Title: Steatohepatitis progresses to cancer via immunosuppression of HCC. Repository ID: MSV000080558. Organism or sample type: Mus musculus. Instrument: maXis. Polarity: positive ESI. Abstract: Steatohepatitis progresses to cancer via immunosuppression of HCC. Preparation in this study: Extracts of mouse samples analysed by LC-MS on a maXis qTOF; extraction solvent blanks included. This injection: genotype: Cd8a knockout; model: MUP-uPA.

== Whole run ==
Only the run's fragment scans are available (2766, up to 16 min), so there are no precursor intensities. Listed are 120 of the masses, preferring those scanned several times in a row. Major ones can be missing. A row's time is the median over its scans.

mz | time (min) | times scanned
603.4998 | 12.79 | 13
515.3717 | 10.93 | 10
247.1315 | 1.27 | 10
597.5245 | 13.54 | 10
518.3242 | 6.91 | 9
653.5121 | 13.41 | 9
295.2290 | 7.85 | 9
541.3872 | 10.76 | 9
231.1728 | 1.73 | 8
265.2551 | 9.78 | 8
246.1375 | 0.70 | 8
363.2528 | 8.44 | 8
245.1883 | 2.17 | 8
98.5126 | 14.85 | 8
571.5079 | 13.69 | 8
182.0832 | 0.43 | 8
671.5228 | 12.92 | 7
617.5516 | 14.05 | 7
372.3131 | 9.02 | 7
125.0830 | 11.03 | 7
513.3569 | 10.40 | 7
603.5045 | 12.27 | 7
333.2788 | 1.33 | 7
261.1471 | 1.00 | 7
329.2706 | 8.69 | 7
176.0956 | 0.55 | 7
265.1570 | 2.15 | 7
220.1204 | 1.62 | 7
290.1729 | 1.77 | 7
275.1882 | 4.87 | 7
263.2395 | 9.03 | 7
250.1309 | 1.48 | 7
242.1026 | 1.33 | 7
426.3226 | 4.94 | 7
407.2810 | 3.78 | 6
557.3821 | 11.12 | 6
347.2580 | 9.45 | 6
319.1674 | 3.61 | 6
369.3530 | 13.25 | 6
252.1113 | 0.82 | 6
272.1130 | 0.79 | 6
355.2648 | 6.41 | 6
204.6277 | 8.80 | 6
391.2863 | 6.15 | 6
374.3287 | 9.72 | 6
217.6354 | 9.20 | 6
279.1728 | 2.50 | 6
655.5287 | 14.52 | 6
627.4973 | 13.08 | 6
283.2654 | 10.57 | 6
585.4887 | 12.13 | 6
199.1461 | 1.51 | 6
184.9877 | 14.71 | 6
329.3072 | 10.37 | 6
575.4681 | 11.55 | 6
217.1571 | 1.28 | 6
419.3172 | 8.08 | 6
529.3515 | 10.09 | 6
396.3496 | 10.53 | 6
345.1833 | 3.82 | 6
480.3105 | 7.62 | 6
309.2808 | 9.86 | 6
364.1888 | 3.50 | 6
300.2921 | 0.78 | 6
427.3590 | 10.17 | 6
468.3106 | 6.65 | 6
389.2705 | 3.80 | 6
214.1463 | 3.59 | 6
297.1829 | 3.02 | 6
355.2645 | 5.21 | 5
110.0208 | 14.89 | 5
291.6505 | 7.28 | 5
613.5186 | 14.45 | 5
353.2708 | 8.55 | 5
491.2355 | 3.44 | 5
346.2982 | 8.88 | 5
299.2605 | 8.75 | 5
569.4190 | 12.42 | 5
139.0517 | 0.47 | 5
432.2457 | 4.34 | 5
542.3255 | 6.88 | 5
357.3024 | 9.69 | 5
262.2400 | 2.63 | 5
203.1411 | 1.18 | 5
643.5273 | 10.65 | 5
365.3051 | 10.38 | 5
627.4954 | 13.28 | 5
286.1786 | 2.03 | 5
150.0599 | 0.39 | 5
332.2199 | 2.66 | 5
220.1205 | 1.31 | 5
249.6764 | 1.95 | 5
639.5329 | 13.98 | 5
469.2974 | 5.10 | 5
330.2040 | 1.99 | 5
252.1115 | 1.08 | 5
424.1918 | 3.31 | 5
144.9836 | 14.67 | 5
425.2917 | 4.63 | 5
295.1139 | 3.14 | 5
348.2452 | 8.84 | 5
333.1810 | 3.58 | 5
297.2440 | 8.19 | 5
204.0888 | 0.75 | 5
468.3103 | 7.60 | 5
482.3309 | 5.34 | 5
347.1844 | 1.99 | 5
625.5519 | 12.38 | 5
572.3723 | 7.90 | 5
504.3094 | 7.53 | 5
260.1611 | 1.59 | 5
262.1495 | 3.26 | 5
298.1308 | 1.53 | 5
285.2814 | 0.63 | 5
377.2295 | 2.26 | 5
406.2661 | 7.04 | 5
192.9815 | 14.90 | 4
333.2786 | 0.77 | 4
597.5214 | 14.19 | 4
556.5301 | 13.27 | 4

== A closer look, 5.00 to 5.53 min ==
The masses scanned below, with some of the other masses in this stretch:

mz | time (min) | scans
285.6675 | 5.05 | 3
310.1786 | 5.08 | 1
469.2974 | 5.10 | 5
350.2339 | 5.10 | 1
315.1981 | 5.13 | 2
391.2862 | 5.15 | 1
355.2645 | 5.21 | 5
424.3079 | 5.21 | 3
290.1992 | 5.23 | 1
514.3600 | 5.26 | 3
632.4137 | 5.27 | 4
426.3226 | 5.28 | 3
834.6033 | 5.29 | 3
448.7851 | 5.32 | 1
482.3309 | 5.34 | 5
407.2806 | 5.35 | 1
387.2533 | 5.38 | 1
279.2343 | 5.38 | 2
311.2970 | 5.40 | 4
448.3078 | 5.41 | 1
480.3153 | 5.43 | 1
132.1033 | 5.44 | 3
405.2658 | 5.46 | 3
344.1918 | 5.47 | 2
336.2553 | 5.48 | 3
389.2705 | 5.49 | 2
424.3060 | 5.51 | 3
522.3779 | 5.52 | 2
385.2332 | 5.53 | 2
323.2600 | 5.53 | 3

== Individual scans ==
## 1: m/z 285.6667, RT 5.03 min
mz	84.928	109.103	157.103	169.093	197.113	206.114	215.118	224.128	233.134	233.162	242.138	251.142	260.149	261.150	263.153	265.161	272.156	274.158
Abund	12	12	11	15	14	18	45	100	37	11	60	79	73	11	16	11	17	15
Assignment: Unassigned.

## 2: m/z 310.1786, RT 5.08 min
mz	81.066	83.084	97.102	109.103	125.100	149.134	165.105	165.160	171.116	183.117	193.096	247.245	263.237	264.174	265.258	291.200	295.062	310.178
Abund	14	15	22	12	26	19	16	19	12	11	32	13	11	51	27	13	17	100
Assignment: Ion formula probably C15H24N3O4+. This scan alone may not settle the call.

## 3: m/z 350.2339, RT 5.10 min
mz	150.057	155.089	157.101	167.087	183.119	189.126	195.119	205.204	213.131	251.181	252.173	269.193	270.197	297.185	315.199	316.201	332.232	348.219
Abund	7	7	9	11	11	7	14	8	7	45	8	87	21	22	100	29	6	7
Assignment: [M+NH4]+ of C20H28O4; a weak lead is CC(C)(O)c1ccc2c(c1)C(O)CC1C(C)(C(=O)O)CCCC21C or something close to it.
Candidates for C20H28O4 [M+NH4]+, with the chance of each:
  CC(C)(O)c1ccc2c(c1)C(O)CC1C(C)(C(=O)O)CCCC21C: 26%
  CC(CO)c1ccc2c(c1)C(O)CC1C(C)(C(=O)O)CCCC21C: 12%
  1beta,7beta-Dihydroxydehydroabietic acid, CC(C)c1ccc2c(c1)C(O)CC1C(C)(C(=O)O)CCC(O)C21C: 5%
  CC(C)(O)c1ccc2c(c1)CCC1C(C)(C(=O)O)CCC(O)C21C: 3%
  CC(O)(CO)c1ccc2c(c1)CCC1C(C)(C(=O)O)CCCC21C: 3%
  not listed: 51%
Assigned peaks:
  315.199: C20H27O3+ loss of H2O + NH3
  297.185: C20H25O2+ loss of 2 H2O + NH3
  269.193: C19H25O+
  251.181: C19H23+
  183.119: C14H15+
  167.087: C13H11+
  157.101: C12H13+ loss of C8H19NO4
  150.057: C8H8NO2+

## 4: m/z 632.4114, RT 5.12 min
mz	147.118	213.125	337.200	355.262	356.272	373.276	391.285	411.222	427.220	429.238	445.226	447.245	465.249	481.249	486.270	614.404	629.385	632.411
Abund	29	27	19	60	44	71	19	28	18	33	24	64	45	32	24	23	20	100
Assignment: Precursor loses H2O to 614.404. Ranked ion formulas (unconfirmed): C31H58N3O10+, score 0.12.

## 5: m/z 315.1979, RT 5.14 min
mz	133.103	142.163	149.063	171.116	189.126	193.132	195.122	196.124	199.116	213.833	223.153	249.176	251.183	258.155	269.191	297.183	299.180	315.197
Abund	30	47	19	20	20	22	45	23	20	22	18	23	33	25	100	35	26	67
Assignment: Elutes with scan 3, and together they fit one molecule, C20H28O4, as [M+NH4]+ there and [M+H-H2O]+ here. That would make the ion C20H27O3+.

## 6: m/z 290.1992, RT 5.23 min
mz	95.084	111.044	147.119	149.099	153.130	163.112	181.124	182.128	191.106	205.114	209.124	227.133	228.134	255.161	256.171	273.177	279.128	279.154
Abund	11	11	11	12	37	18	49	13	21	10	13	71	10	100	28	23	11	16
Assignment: Ion formula probably C14H28NO5+.
Assigned peaks:
  255.161: C14H23O4+ loss of H2O + NH3
  181.124: C11H17O2+
  163.112: C11H15O+
  153.130: C10H17O+ loss of C4H11NO4
  147.119: C11H15+
  111.044: C6H7O2+

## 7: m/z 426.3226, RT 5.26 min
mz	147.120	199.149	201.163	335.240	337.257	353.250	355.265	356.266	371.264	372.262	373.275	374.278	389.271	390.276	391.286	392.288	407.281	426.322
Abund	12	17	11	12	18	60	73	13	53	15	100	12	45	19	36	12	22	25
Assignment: Likely cholic acid, CC(CCC(=O)O)C1CCC2C3C(O)CC4CC(O)CCC4(C)C3CC(O)C12C or a close isomer (C24H40O5, [M+NH4]+). Class: Steroids and steroid derivatives.
Candidates for C24H40O5 [M+NH4]+, with the chance of each:
  cholic acid, CC(CCC(=O)O)C1CCC2C3C(O)CC4CC(O)CCC4(C)C3CC(O)C12C: 23%
  Muricholic acid, CC(CCC(=O)O)C1CCC2C3C(O)C(O)C4CC(O)CCC4(C)C3CCC12C: 11%
  1,3,12-Trihydroxycholan-24-oic acid, CC(CCC(=O)O)C1CCC2C3CCC4CC(O)CC(O)C4(C)C3CC(O)C12C: 3%
  6a,12a-Dihydroxylithocholic acid, CC(CCC(=O)O)C1CCC2C3CC(O)C4CC(O)CCC4(C)C3CC(O)C12C: 3%
  not listed: 60%
Assigned peaks:
  426.322: precursor
  391.286: C24H39O4+ loss of H2O + NH3
  373.275: C24H37O3+ loss of 2 H2O + NH3
  355.265: C24H35O2+
  337.257: C24H33O+
  199.149: C15H19+

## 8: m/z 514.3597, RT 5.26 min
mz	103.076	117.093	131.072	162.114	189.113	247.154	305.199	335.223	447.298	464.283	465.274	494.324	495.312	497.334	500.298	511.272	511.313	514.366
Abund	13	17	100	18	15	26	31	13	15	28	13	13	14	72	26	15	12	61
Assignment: Precursor loses NH3 to 497.334. Ranked ion formulas (unconfirmed): C31H48NO5+, score 0.16.

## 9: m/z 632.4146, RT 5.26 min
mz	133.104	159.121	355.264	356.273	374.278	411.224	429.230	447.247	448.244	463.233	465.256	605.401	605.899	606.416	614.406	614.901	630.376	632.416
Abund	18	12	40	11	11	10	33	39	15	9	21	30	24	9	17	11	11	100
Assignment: Precursor loses H2O to 614.406, HCN to 605.401. Ranked ion formulas (unconfirmed): C31H58N3O10+, score 0.15.

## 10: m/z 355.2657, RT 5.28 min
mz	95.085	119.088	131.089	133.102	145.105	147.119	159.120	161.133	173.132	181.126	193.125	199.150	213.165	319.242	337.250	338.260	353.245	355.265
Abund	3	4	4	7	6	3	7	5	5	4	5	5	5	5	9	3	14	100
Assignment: Ion formula C24H35O2+; adduct and structure open. May be an in-source fragment.
Assigned peaks:
  355.265: precursor
  319.242: C24H31+ loss of 2 H2O
  213.165: C16H21+ loss of C8H14O2
  199.150: C15H19+ loss of C9H16O2
  193.125: C12H17O2+ loss of C12H18
  181.126: C11H17O2+ loss of C13H18
  173.132: C13H17+ loss of C11H18O2
  161.133: C12H17+ loss of C12H18O2
  147.119: C11H15+
  133.102: C10H13+
  119.088: C9H11+
  95.085: C7H11+

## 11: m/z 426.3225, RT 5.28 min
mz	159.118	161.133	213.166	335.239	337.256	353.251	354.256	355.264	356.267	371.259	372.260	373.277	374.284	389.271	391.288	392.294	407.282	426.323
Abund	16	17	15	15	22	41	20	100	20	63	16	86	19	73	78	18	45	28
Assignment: Ion C24H44NO5+, likely [M+NH4]+ of C24H40O5; structure open. Class: Steroids and steroid derivatives.
Candidates for C24H40O5 [M+NH4]+, with the chance of each:
  Muricholic acid, CC(CCC(=O)O)C1CCC2C3C(O)C(O)C4CC(O)CCC4(C)C3CCC12C: 13%
  3alpha,11beta,12beta-Trihydroxy-5beta-cholan-24-oic Acid, CC(CCC(=O)O)C1CCC2C3CCC4CC(O)CCC4(C)C3C(O)C(O)C12C: 5%
  3a,4b,12a-Trihydroxy-5b-cholanoic acid, CC(CCC(=O)O)C1CCC2C3CCC4C(O)C(O)CCC4(C)C3CC(O)C12C: 4%
  avicholic acid, CC(CCC(=O)O)C1C(O)CC2C3C(O)CC4CC(O)CCC4(C)C3CCC21C: 4%
  1beta,3alpha,7alpha-Trihydroxy-5beta-cholan-24-oic Acid, CC(CCC(=O)O)C1CCC2C3C(O)CC4CC(O)CC(O)C4(C)C3CCC12C: 4%
  not listed: 70%
Assigned peaks:
  426.323: precursor
  391.288: C24H39O4+ loss of H2O + NH3
  373.277: C24H37O3+ loss of 2 H2O + NH3
  355.264: C24H35O2+
  337.256: C24H33O+
  213.166: C16H21+
  161.133: C12H17+
  159.118: C12H15+

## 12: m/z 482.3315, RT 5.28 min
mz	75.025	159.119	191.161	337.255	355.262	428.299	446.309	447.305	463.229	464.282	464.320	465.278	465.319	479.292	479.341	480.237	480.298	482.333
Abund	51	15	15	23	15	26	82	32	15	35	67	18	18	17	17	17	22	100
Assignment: [M+H]+ of C27H47NO4S; a weak lead is CSCCNC(=O)CCC(C)C1CCC2C3C(O)CC4CC(O)CCC4(C)C3CC(O)C12C or something close to it. Class: Steroids and steroid derivatives. This scan alone may not settle the call.
Candidates for C27H47NO4S [M+H]+, with the chance of each:
  CSCCNC(=O)CCC(C)C1CCC2C3C(O)CC4CC(O)CCC4(C)C3CC(O)C12C: 37%
  CSCCNC(=O)CCC(C)C1CCC2C3C(O)C(O)C4CC(O)CCC4(C)C3CCC12C: 11%
  not listed: 52%
Assigned peaks:
  482.333: precursor
  464.320: C27H46NO3S+ loss of H2O
  446.309: C27H44NO2S+ loss of 2 H2O
  355.262: C24H35O2+
  159.119: C12H15+
  75.025: C3H7S+

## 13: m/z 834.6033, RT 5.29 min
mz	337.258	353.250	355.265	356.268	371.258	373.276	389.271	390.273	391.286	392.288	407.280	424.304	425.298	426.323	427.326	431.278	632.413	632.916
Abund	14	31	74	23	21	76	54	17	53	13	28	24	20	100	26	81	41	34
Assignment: Ion formula probably C48H84NO10+. Class: Steroids and steroid derivatives.
Assigned peaks:
  424.304: C31H38N+
  391.286: C24H39O4+
  389.271: C24H37O4+
  373.276: C24H37O3+
  371.258: C24H35O3+
  355.265: C24H35O2+
  353.250: C24H33O2+

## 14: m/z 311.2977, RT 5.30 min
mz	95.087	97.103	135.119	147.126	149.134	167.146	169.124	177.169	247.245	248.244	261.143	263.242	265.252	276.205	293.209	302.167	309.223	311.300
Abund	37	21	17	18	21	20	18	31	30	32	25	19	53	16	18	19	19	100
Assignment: Ion formula probably C20H39O2+. This scan alone may not settle the call.

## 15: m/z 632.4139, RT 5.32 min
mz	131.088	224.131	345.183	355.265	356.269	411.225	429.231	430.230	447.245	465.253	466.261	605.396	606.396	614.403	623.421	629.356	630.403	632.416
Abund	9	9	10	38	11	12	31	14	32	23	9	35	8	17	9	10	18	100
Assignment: Precursor loses H2O to 614.403. Ranked ion formulas (unconfirmed): C31H58N3O10+, score 0.16.

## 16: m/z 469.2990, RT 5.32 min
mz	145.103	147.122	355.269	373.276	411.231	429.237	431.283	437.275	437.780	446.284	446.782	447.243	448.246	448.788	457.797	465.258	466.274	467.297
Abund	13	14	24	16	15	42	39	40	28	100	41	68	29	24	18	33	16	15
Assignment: Precursor loses CH4O to 437.275.

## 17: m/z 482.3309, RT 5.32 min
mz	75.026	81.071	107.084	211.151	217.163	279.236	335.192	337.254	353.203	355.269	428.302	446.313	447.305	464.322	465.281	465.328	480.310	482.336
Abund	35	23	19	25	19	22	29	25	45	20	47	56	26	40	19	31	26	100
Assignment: [M+H]+ of C27H47NO4S; a weak lead is CSCCNC(=O)CCC(C)C1CCC2C3C(O)CC4CC(O)CCC4(C)C3CC(O)C12C or something close to it. This scan alone may not settle the call.
Candidates for C27H47NO4S [M+H]+, with the chance of each:
  CSCCNC(=O)CCC(C)C1CCC2C3C(O)CC4CC(O)CCC4(C)C3CC(O)C12C: 37%
  CSCCNC(=O)CCC(C)C1CCC2C3C(O)C(O)C4CC(O)CCC4(C)C3CCC12C: 11%
  not listed: 52%
Assigned peaks:
  482.336: precursor
  464.322: C27H46NO3S+ loss of H2O
  446.313: C27H44NO2S+ loss of 2 H2O
  428.302: C27H42NOS+ loss of 3 H2O
  337.254: C24H33O+
  279.236: C18H31O2+
  217.163: C12H25OS+
  81.071: C6H9+
  75.026: C3H7S+

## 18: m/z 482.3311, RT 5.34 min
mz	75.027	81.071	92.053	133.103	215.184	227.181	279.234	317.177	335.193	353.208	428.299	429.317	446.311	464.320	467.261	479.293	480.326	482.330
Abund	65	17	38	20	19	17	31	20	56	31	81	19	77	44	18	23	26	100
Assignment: [M+H]+ of C27H47NO4S; a weak lead is CSCCNC(=O)CCC(C)C1CCC2C3C(O)CC4CC(O)CCC4(C)C3CC(O)C12C or something close to it. This scan alone may not settle the call.
Candidates for C27H47NO4S [M+H]+, with the chance of each:
  CSCCNC(=O)CCC(C)C1CCC2C3C(O)CC4CC(O)CCC4(C)C3CC(O)C12C: 37%
  CSCCNC(=O)CCC(C)C1CCC2C3C(O)C(O)C4CC(O)CCC4(C)C3CCC12C: 11%
  not listed: 52%
Assigned peaks:
  482.330: precursor
  464.320: C27H46NO3S+ loss of H2O
  446.311: C27H44NO2S+ loss of 2 H2O
  428.299: C27H42NOS+ loss of 3 H2O
  317.177: C16H29O4S+ loss of C11H19N
  279.234: C18H31O2+
  227.181: C17H23+
  215.184: C13H27S+
  133.103: C10H13+
  92.053: C3H10NS+
  81.071: C6H9+
  75.027: C3H7S+

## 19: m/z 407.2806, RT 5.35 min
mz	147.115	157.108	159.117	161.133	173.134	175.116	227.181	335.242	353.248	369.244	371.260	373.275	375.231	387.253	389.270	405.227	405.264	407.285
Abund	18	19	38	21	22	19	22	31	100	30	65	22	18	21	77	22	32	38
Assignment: Ion C24H39O5+, likely [M+H]+ of C24H38O5; structure open.
Candidates for C24H38O5 [M+H]+, with the chance of each:
  CC(CCC(=O)O)C1CCC2C3C(O)C(=O)C4CC(O)CCC4(C)C3CCC12C: 7%
  2beta,3beta-Dihydroxy-6-oxo-5alpha-cholan-24-oic Acid, CC(CCC(=O)O)C1CCC2C3CC(=O)C4CC(O)C(O)CC4(C)C3CCC12C: 5%
  not listed: 88%
Assigned peaks:
  407.285: precursor
  389.270: C24H37O4+ loss of H2O
  371.260: C24H35O3+ loss of 2 H2O
  353.248: C24H33O2+ loss of 3 H2O
  335.242: C24H31O+
  227.181: C17H23+ loss of C7H16O5
  173.134: C13H17+
  161.133: C12H17+
  159.117: C12H15+

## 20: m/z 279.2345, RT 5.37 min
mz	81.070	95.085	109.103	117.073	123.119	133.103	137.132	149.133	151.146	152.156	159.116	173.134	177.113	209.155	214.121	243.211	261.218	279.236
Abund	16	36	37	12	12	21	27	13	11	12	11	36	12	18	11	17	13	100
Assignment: Ion formula C18H31O2+; adduct and structure open.

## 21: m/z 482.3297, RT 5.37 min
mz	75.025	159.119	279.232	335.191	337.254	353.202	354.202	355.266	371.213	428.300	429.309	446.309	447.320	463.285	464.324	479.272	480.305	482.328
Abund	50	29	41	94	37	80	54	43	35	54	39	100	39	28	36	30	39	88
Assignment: [M+H]+ of C27H47NO4S; a weak lead is CSCCNC(=O)CCC(C)C1CCC2C3C(O)CC4CC(O)CCC4(C)C3CC(O)C12C or something close to it. Class: Steroids and steroid derivatives. This scan alone may not settle the call.
Candidates for C27H47NO4S [M+H]+, with the chance of each:
  CSCCNC(=O)CCC(C)C1CCC2C3C(O)CC4CC(O)CCC4(C)C3CC(O)C12C: 37%
  CSCCNC(=O)CCC(C)C1CCC2C3C(O)C(O)C4CC(O)CCC4(C)C3CCC12C: 11%
  not listed: 52%
Assigned peaks:
  482.328: precursor
  464.324: C27H46NO3S+ loss of H2O
  446.309: C27H44NO2S+ loss of 2 H2O
  429.309: C24H45O4S+ loss of C3H3N
  428.300: C27H42NOS+ loss of 3 H2O
  337.254: C24H33O+
  279.232: C18H31O2+
  159.119: C12H15+

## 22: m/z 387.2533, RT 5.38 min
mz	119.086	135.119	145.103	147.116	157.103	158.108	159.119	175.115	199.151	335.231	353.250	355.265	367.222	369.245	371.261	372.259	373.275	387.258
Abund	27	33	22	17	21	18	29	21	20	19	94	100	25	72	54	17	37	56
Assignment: Ion formula probably C24H35O4+. This scan alone may not settle the call.

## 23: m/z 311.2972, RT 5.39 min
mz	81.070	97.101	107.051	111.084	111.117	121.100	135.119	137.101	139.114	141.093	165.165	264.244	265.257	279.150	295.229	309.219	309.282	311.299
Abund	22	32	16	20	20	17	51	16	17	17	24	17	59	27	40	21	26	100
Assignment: Ion formula probably C20H39O2+.

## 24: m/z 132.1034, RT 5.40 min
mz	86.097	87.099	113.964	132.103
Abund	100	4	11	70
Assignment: [M+H]+ of C6H13NO2; a weak lead is Leucine, CC(C)CC(N)C(=O)O or something close to it. Class: Carboxylic acids and derivatives.
Assigned peaks:
  132.103: precursor
  86.097: C5H12N+ loss of CH2O2

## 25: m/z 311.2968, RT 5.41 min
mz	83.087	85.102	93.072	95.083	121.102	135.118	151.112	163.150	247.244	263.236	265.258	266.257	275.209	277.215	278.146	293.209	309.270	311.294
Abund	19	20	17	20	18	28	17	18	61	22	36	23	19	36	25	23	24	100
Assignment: Ion C20H39O2+, likely [M+H]+ of C20H38O2; structure open.

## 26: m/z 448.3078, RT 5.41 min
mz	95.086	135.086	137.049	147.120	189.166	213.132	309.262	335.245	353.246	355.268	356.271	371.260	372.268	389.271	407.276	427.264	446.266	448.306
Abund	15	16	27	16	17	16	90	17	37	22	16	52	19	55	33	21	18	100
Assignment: Ion formula probably C26H42NO5+.
Assigned peaks:
  448.306: precursor
  389.271: C24H37O4+ loss of C2H5NO
  371.260: C24H35O3+ loss of C2H7NO2
  355.268: C24H35O2+ loss of C2H7NO3
  353.246: C24H33O2+
  309.262: C23H33+ loss of C3H9NO5
  189.166: C14H21+
  95.086: C7H11+

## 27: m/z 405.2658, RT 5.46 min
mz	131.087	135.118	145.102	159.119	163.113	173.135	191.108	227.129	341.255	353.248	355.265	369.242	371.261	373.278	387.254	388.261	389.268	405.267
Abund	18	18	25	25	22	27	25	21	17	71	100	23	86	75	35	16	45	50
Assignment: Ion formula C24H37O5+; adduct and structure open.

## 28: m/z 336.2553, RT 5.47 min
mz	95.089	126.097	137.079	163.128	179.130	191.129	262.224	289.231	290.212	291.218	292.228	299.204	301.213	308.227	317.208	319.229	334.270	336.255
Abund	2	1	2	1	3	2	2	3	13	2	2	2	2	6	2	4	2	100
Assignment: Ion formula C20H34NO3+; adduct and structure open.

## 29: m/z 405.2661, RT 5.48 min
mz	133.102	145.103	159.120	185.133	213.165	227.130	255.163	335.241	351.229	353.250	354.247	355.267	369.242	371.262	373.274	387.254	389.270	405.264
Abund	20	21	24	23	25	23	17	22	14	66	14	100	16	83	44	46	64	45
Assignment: Ion formula C24H37O5+; adduct and structure open.

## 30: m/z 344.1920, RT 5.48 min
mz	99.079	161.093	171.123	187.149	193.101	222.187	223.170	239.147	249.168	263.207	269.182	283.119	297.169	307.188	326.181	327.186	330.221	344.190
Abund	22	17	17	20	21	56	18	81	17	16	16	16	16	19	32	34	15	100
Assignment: Ion formula probably C17H30NO4S+. This scan alone may not settle the call.
Assigned peaks:
  344.190: precursor
  326.181: C17H28NO3S+ loss of H2O
  249.168: C16H25S+ loss of CH5NO4
  223.170: C14H23O2+ loss of C3H7NO2S
  222.187: C14H24NO+ loss of C3H6O3S
  193.101: C15H13+
  187.149: C14H19+
  171.123: C10H19S+ loss of C7H11NO4

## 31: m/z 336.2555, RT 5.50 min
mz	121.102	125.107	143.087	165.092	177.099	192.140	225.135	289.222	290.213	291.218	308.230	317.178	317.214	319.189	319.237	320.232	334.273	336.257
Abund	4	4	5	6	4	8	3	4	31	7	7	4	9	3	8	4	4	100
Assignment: Ion formula probably C20H34NO3+. This scan alone may not settle the call.
Assigned peaks:
  336.257: precursor
  290.213: C18H28NO2+ loss of C2H6O
  289.222: C19H29O2+ loss of CH5NO
  192.140: C12H18NO+ loss of C8H16O2
  165.092: C10H13O2+ loss of C10H21NO
  143.087: C11H11+
  121.102: C9H13+

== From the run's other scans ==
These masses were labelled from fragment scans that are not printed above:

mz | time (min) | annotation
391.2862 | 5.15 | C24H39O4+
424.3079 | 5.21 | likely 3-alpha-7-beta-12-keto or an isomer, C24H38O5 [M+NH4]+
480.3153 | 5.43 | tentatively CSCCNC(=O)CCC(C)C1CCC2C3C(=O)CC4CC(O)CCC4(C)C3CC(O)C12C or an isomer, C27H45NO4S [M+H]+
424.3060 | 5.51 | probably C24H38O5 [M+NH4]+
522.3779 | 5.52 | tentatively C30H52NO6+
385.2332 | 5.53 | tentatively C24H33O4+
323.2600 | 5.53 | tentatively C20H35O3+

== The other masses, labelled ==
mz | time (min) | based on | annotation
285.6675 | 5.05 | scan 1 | unlabelled
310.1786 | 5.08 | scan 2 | tentatively C15H24N3O4+
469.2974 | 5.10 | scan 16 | unlabelled
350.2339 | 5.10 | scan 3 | tentatively CC(C)(O)c1ccc2c(c1)C(O)CC1C(C)(C(=O)O)CCCC21C or an isomer, C20H28O4 [M+NH4]+
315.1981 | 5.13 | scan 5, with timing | probably [M+H-H2O]+ of the molecule that gives 350.2339 (C20H28O4)
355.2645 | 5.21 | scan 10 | C24H35O2+
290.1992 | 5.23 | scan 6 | tentatively C14H28NO5+
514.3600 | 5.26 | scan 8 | unlabelled
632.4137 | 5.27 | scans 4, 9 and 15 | unlabelled
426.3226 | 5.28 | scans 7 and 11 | likely cholic acid or an isomer, C24H40O5 [M+NH4]+
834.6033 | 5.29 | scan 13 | tentatively C48H84NO10+
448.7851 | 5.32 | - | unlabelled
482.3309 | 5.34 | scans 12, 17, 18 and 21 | tentatively CSCCNC(=O)CCC(C)C1CCC2C3C(O)CC4CC(O)CCC4(C)C3CC(O)C12C or an isomer, C27H47NO4S [M+H]+
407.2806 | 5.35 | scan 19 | probably C24H38O5 [M+H]+
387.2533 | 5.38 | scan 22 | tentatively C24H35O4+
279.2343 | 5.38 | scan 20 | probably C18H31O2+
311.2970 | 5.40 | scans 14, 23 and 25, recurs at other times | probably C20H38O2 [M+H]+ (perhaps background, or a peak's tail)
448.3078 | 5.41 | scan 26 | tentatively C26H42NO5+
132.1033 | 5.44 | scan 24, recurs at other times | tentatively Leucine or an isomer, C6H13NO2 [M+H]+ (perhaps background, or a peak's tail)
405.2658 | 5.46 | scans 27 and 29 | probably C24H37O5+
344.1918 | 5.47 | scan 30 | tentatively C17H30NO4S+
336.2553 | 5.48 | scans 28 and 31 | probably C20H34NO3+
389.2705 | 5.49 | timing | probably [M+H-H2O]+ of the molecule that gives 424.3060 (C24H38O5)

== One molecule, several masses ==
- At 5.10 min, 2 masses probably come from one molecule, tentatively CC(C)(O)c1ccc2c(c1)C(O)CC1C(C)(C(=O)O)CCCC21C or an isomer (C20H28O4): 350.2339 [M+NH4]+ and 315.1981 [M+H-H2O]+.
- At 5.51 min, 2 masses probably come from one molecule, C24H38O5: 424.3060 [M+NH4]+ and 389.2705 [M+H-H2O]+.